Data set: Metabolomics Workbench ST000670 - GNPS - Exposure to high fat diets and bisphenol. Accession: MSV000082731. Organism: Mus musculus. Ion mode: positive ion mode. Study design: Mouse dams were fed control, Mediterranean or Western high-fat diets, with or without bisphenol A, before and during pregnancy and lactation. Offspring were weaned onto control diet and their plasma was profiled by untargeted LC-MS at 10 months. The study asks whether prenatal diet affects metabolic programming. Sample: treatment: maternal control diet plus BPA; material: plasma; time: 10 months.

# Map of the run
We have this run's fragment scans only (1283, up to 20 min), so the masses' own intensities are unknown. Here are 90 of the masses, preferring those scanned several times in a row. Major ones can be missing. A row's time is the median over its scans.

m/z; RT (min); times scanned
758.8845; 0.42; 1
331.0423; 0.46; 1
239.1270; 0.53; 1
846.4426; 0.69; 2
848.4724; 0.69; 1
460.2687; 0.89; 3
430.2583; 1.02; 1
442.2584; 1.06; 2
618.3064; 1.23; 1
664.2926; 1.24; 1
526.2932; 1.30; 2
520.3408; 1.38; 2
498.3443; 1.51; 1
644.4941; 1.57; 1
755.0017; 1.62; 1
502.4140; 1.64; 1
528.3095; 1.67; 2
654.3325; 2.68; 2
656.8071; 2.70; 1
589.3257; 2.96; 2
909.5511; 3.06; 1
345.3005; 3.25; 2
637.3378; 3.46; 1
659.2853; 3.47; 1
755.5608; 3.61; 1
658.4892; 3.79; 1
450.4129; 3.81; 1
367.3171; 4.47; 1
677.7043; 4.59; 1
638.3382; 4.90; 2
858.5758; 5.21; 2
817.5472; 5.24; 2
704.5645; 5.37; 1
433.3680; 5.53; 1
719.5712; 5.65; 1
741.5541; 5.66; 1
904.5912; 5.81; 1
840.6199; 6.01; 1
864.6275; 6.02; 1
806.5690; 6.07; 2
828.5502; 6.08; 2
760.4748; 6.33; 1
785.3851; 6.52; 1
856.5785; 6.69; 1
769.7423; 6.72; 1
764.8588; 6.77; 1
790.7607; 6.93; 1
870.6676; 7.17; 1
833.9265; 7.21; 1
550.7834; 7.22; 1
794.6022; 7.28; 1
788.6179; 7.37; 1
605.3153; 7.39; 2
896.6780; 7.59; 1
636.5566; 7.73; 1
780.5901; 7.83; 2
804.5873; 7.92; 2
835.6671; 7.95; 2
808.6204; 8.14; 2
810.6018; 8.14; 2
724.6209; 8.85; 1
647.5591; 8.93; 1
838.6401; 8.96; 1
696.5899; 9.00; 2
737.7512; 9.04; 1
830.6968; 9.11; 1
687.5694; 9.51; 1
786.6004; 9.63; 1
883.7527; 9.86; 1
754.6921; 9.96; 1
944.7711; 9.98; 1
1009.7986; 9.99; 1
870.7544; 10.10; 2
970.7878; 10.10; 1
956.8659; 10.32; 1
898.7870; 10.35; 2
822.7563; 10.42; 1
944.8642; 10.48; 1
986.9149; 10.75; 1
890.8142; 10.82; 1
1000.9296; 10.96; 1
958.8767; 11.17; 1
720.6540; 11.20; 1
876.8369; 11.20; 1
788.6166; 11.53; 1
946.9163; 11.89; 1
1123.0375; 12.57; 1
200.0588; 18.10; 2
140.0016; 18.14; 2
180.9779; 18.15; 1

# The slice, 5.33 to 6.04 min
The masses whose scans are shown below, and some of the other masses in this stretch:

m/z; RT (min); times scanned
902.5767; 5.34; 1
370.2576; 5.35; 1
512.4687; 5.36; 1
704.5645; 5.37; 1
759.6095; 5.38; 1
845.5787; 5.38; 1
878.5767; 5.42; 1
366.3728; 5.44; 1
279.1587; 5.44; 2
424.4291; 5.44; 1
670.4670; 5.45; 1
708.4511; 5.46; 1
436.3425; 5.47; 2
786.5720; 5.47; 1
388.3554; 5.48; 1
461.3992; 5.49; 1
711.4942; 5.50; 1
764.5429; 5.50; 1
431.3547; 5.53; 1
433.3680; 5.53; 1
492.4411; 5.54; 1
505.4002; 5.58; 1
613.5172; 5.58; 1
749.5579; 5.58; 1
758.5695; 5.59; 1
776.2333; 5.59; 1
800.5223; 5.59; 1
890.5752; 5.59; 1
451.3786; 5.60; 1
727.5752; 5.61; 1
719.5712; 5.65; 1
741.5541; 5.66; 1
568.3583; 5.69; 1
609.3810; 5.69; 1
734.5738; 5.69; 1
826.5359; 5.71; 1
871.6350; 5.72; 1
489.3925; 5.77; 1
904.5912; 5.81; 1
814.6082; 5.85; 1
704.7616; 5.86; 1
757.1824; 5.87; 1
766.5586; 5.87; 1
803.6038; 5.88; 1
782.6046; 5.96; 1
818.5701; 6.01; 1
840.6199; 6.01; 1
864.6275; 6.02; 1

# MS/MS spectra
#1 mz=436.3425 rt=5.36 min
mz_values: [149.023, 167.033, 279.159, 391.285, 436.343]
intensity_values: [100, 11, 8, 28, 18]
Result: Likely formula C26H42O4 ([M+NH4]+, ion C26H46NO4+). Likely class: Benzene and substituted derivatives. This scan alone may not settle the call.
Annotated peaks: 149.023 C8H5O3+ | 279.159 C16H23O4+ | 391.285 C24H39O4+ | 436.343 C26H46NO4+ (precursor)

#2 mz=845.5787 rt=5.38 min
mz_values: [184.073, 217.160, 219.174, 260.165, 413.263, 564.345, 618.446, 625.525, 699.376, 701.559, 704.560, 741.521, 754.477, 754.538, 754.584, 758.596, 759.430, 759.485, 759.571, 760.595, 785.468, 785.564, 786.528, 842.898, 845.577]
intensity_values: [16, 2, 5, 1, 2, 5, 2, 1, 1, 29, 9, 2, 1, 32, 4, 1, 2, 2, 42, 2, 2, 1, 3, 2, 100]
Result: Best ion formula, uncertain: C48H82N2O8P+. This ion alone may not settle the call.
Annotated peaks: 184.073 C5H15NO4P+ | 217.160 C15H21O+ | 219.174 C15H23O+ | 564.345 C31H51NO6P+ | 754.538 C42H77NO8P+ | 845.577 C48H82N2O8P+ (precursor)

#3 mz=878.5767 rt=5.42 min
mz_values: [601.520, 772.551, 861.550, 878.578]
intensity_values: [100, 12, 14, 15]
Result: Likely formula C45H81O13P ([M+NH4]+, ion C45H85NO13P+). Likely class: Glycerophospholipids.
Annotated peaks: 601.520 C39H69O4+ | 772.551 C42H79NO9P+ | 861.550 C45H82O13P+ | 878.578 C45H85NO13P+ (precursor)

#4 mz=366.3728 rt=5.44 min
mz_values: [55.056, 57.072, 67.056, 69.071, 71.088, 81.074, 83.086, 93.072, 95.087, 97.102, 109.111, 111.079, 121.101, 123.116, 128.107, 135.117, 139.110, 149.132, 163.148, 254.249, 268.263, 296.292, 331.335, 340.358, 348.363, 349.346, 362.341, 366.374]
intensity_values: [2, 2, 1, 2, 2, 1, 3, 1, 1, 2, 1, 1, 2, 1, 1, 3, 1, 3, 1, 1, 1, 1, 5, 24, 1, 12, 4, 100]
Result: Composition C24H48NO+; not identified further.
Annotated peaks: 83.086 C6H11+ | 95.087 C7H11+ | 97.102 C7H13+ | 121.101 C9H13+ | 123.116 C9H15+ | 128.107 C7H14NO+ | 135.117 C10H15+ | 149.132 C11H17+ | 163.148 C12H19+ | 254.249 C16H32NO+ | 268.263 C17H34NO+ | 331.335 C24H43+ | 340.358 C22H46NO+ | 348.363 C24H46N+ | 349.346 C24H45O+ | 366.374 C24H48NO+ (precursor)

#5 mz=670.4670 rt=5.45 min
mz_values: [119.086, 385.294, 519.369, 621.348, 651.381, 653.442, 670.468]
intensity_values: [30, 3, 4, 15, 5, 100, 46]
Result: Likely formula C40H60O7 ([M+NH4]+, ion C40H64NO7+).
Annotated peaks: 119.086 C9H11+ | 653.442 C40H61O7+ | 670.468 C40H64NO7+ (precursor)

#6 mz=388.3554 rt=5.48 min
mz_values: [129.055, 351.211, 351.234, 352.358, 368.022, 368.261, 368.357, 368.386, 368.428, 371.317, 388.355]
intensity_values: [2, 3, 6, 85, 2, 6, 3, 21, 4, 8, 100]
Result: A weak lead: FA 24:1 amide, C24H47NO, [M+Na]+. This ion alone may not settle the call.
Annotated peaks: 352.358 C23H46NO+ | 388.355 C24H47NNaO+ (precursor)

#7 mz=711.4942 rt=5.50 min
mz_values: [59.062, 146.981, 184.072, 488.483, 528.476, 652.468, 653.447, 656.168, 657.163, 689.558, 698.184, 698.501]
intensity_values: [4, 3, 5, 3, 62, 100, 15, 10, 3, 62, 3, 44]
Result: Best ion formula, uncertain: C42H67N2O7+. This ion alone may not settle the call.

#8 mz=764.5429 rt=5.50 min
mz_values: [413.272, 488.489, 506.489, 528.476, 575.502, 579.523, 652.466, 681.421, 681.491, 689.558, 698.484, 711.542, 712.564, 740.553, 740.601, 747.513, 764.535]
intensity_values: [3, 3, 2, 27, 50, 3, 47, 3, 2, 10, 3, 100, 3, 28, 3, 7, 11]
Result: Composition C40H79NO10P+; not identified further. Likely class: Glycerophospholipids. This scan alone may not settle the call.
Annotated peaks: 575.502 C37H67O4+

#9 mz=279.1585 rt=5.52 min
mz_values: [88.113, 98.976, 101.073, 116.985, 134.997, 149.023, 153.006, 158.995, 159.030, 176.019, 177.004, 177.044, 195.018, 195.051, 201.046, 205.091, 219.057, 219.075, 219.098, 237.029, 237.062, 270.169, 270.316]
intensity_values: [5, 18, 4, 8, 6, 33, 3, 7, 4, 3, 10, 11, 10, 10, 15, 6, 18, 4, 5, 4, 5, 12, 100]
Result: Composition C16H23O4+; not identified further. This scan alone may not settle the call. Some main peaks are unassigned, so the spectrum may be mixed.

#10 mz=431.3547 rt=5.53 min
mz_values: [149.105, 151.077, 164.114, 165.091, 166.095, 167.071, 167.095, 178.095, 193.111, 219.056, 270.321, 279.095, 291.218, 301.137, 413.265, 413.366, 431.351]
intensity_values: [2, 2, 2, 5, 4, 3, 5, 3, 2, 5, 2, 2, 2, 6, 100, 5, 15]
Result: Best ion formula, uncertain: C28H47O3+. Possibly formed in the source. Some main peaks are unassigned, so the spectrum may be mixed.

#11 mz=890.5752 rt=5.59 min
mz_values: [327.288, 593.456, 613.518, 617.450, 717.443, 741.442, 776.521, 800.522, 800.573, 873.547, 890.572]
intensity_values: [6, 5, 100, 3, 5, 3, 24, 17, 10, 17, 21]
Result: [M+NH4]+ of PI 37:4, C46H81O13P (rule-based lipid annotation). Only the total of carbons and double bonds is known.
Annotated peaks: 327.288 C20H39O3+ | 593.456 C32H66O7P+ | 613.518 C40H69O4+ | 800.522 C46H75NO8P+ | 873.547 C46H82O13P+ | 890.572 C46H85NO13P+ (precursor)

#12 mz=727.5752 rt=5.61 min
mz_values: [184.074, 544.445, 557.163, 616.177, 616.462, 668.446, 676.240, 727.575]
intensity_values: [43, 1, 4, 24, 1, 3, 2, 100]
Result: sphingomyelin; SM 36:3;O2; C41H79N2O6P; [M+H]+.
Annotated peaks: 184.074 C5H15NO4P+ | 727.575 C41H80N2O6P+ (precursor)

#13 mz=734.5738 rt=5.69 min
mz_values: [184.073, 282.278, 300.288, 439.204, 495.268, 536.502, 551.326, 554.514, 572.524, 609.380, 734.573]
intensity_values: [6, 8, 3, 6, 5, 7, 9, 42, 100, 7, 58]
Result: Level 3: C40H79NO10 | [M+H]+ | HexCer 34:0;O4 or isomer. Compound class: hexosylceramide.
Annotated peaks: 282.278 C18H36NO+ | 536.502 C34H66NO3+ | 554.514 C34H68NO4+ | 572.524 C34H70NO5+ | 734.573 C40H80NO10+ (precursor)

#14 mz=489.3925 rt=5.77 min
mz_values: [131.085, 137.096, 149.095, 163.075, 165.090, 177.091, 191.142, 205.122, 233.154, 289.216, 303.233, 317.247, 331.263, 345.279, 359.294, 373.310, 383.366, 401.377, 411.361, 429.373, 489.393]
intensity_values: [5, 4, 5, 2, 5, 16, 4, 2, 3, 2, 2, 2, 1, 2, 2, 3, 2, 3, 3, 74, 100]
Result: Composition C31H53O4+; not identified further.
Annotated peaks: 131.085 C10H11+ | 137.096 C9H13O+ | 165.090 C10H13O2+ | 177.091 C11H13O2+ | 373.310 C25H41O2+ | 401.377 C28H49O+ | 429.373 C29H49O2+ | 489.393 C31H53O4+ (precursor)

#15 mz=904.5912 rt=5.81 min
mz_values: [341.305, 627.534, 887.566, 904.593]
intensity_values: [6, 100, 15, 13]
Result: [M+NH4]+ of PI 38:4, C47H83O13P (rule-based lipid annotation).
Annotated peaks: 341.305 C21H41O3+ | 627.534 C41H71O4+ | 887.566 C47H84O13P+ | 904.593 C47H87NO13P+ (precursor)

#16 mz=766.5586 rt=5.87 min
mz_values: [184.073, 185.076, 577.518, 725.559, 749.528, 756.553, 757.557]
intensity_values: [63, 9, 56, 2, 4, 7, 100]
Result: Best ion formula, uncertain: C40H81NO10P+. Likely class: Glycerophospholipids.
Annotated peaks: 184.073 C5H15NO4P+ | 577.518 C37H69O4+

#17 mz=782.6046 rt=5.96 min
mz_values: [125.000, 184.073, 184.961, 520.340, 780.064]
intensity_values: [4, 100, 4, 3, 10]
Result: Precursor ion composition C45H85NO7P+; no structure assigned.
Annotated peaks: 125.000 C2H6O4P+ | 184.073 C5H15NO4P+

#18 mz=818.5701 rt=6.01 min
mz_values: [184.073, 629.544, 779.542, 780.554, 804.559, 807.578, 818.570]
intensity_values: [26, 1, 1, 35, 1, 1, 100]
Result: Best ion formula, uncertain: C47H81NO8P+. This scan alone may not settle the call.
Annotated peaks: 184.073 C5H15NO4P+ | 780.554 C44H79NO8P+ | 818.570 C47H81NO8P+ (precursor)

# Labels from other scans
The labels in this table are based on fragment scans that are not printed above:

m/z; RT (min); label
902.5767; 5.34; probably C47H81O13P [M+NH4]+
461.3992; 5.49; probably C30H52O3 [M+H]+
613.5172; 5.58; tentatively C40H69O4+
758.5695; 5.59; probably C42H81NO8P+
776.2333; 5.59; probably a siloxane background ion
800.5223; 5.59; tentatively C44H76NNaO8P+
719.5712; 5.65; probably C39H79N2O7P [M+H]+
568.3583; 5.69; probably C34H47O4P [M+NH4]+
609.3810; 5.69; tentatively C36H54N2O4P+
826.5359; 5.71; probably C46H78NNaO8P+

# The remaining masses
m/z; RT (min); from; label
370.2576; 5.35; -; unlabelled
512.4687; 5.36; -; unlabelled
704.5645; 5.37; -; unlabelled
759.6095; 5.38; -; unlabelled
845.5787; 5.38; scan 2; tentatively C48H82N2O8P+
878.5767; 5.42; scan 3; probably C45H81O13P [M+NH4]+
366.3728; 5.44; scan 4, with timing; probably [M+H]+ of the molecule that gives 388.3554 (tentatively FA 24:1 amide), usually a lab contaminant
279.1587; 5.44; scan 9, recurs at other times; probably C16H23O4+ (the spectrum may be mixed) (perhaps background, or a peak's tail)
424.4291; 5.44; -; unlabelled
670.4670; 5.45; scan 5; probably C40H60O7 [M+NH4]+
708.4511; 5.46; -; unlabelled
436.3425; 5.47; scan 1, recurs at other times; probably C26H42O4 [M+NH4]+ (perhaps background, or a peak's tail)
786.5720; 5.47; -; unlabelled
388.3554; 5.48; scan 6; tentatively FA 24:1 amide, C24H47NO [M+Na]+, usually a lab contaminant
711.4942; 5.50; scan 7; tentatively C42H67N2O7+
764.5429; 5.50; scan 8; probably C40H79NO10P+
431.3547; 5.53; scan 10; tentatively C28H47O3+ (the spectrum may be mixed)
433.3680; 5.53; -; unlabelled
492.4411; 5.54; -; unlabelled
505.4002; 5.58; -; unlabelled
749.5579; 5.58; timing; probably [M+Na]+ of the molecule that gives 727.5752 (SM 36:3;O2)
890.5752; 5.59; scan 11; PI 37:4, C46H81O13P [M+NH4]+
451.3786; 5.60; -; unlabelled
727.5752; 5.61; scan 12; SM 36:3;O2, C41H79N2O6P [M+H]+
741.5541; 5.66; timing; probably [M+Na]+ of the molecule that gives 719.5712 (C39H79N2O7P)
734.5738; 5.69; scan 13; tentatively HexCer 34:0;O4 or an isomer, C40H79NO10 [M+H]+
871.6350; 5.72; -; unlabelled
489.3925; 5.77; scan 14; C31H53O4+
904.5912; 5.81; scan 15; PI 38:4, C47H83O13P [M+NH4]+
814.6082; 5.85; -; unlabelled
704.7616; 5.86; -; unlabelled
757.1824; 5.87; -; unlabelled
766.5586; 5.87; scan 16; tentatively C40H81NO10P+
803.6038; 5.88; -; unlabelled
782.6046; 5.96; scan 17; C45H85NO7P+
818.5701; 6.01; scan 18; tentatively C47H81NO8P+
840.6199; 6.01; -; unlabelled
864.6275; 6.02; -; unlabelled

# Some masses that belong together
- At 5.48 min, 2 masses probably come from one molecule, tentatively FA 24:1 amide (C24H47NO), usually a lab contaminant: 388.3554 [M+Na]+ and 366.3728 [M+H]+.
- At 5.61 min, 2 masses probably come from one molecule, SM 36:3;O2 (C41H79N2O6P): 727.5752 [M+H]+ and 749.5579 [M+Na]+.
- At 5.65 min, 2 masses probably come from one molecule, C39H79N2O7P: 719.5712 [M+H]+ and 741.5541 [M+Na]+.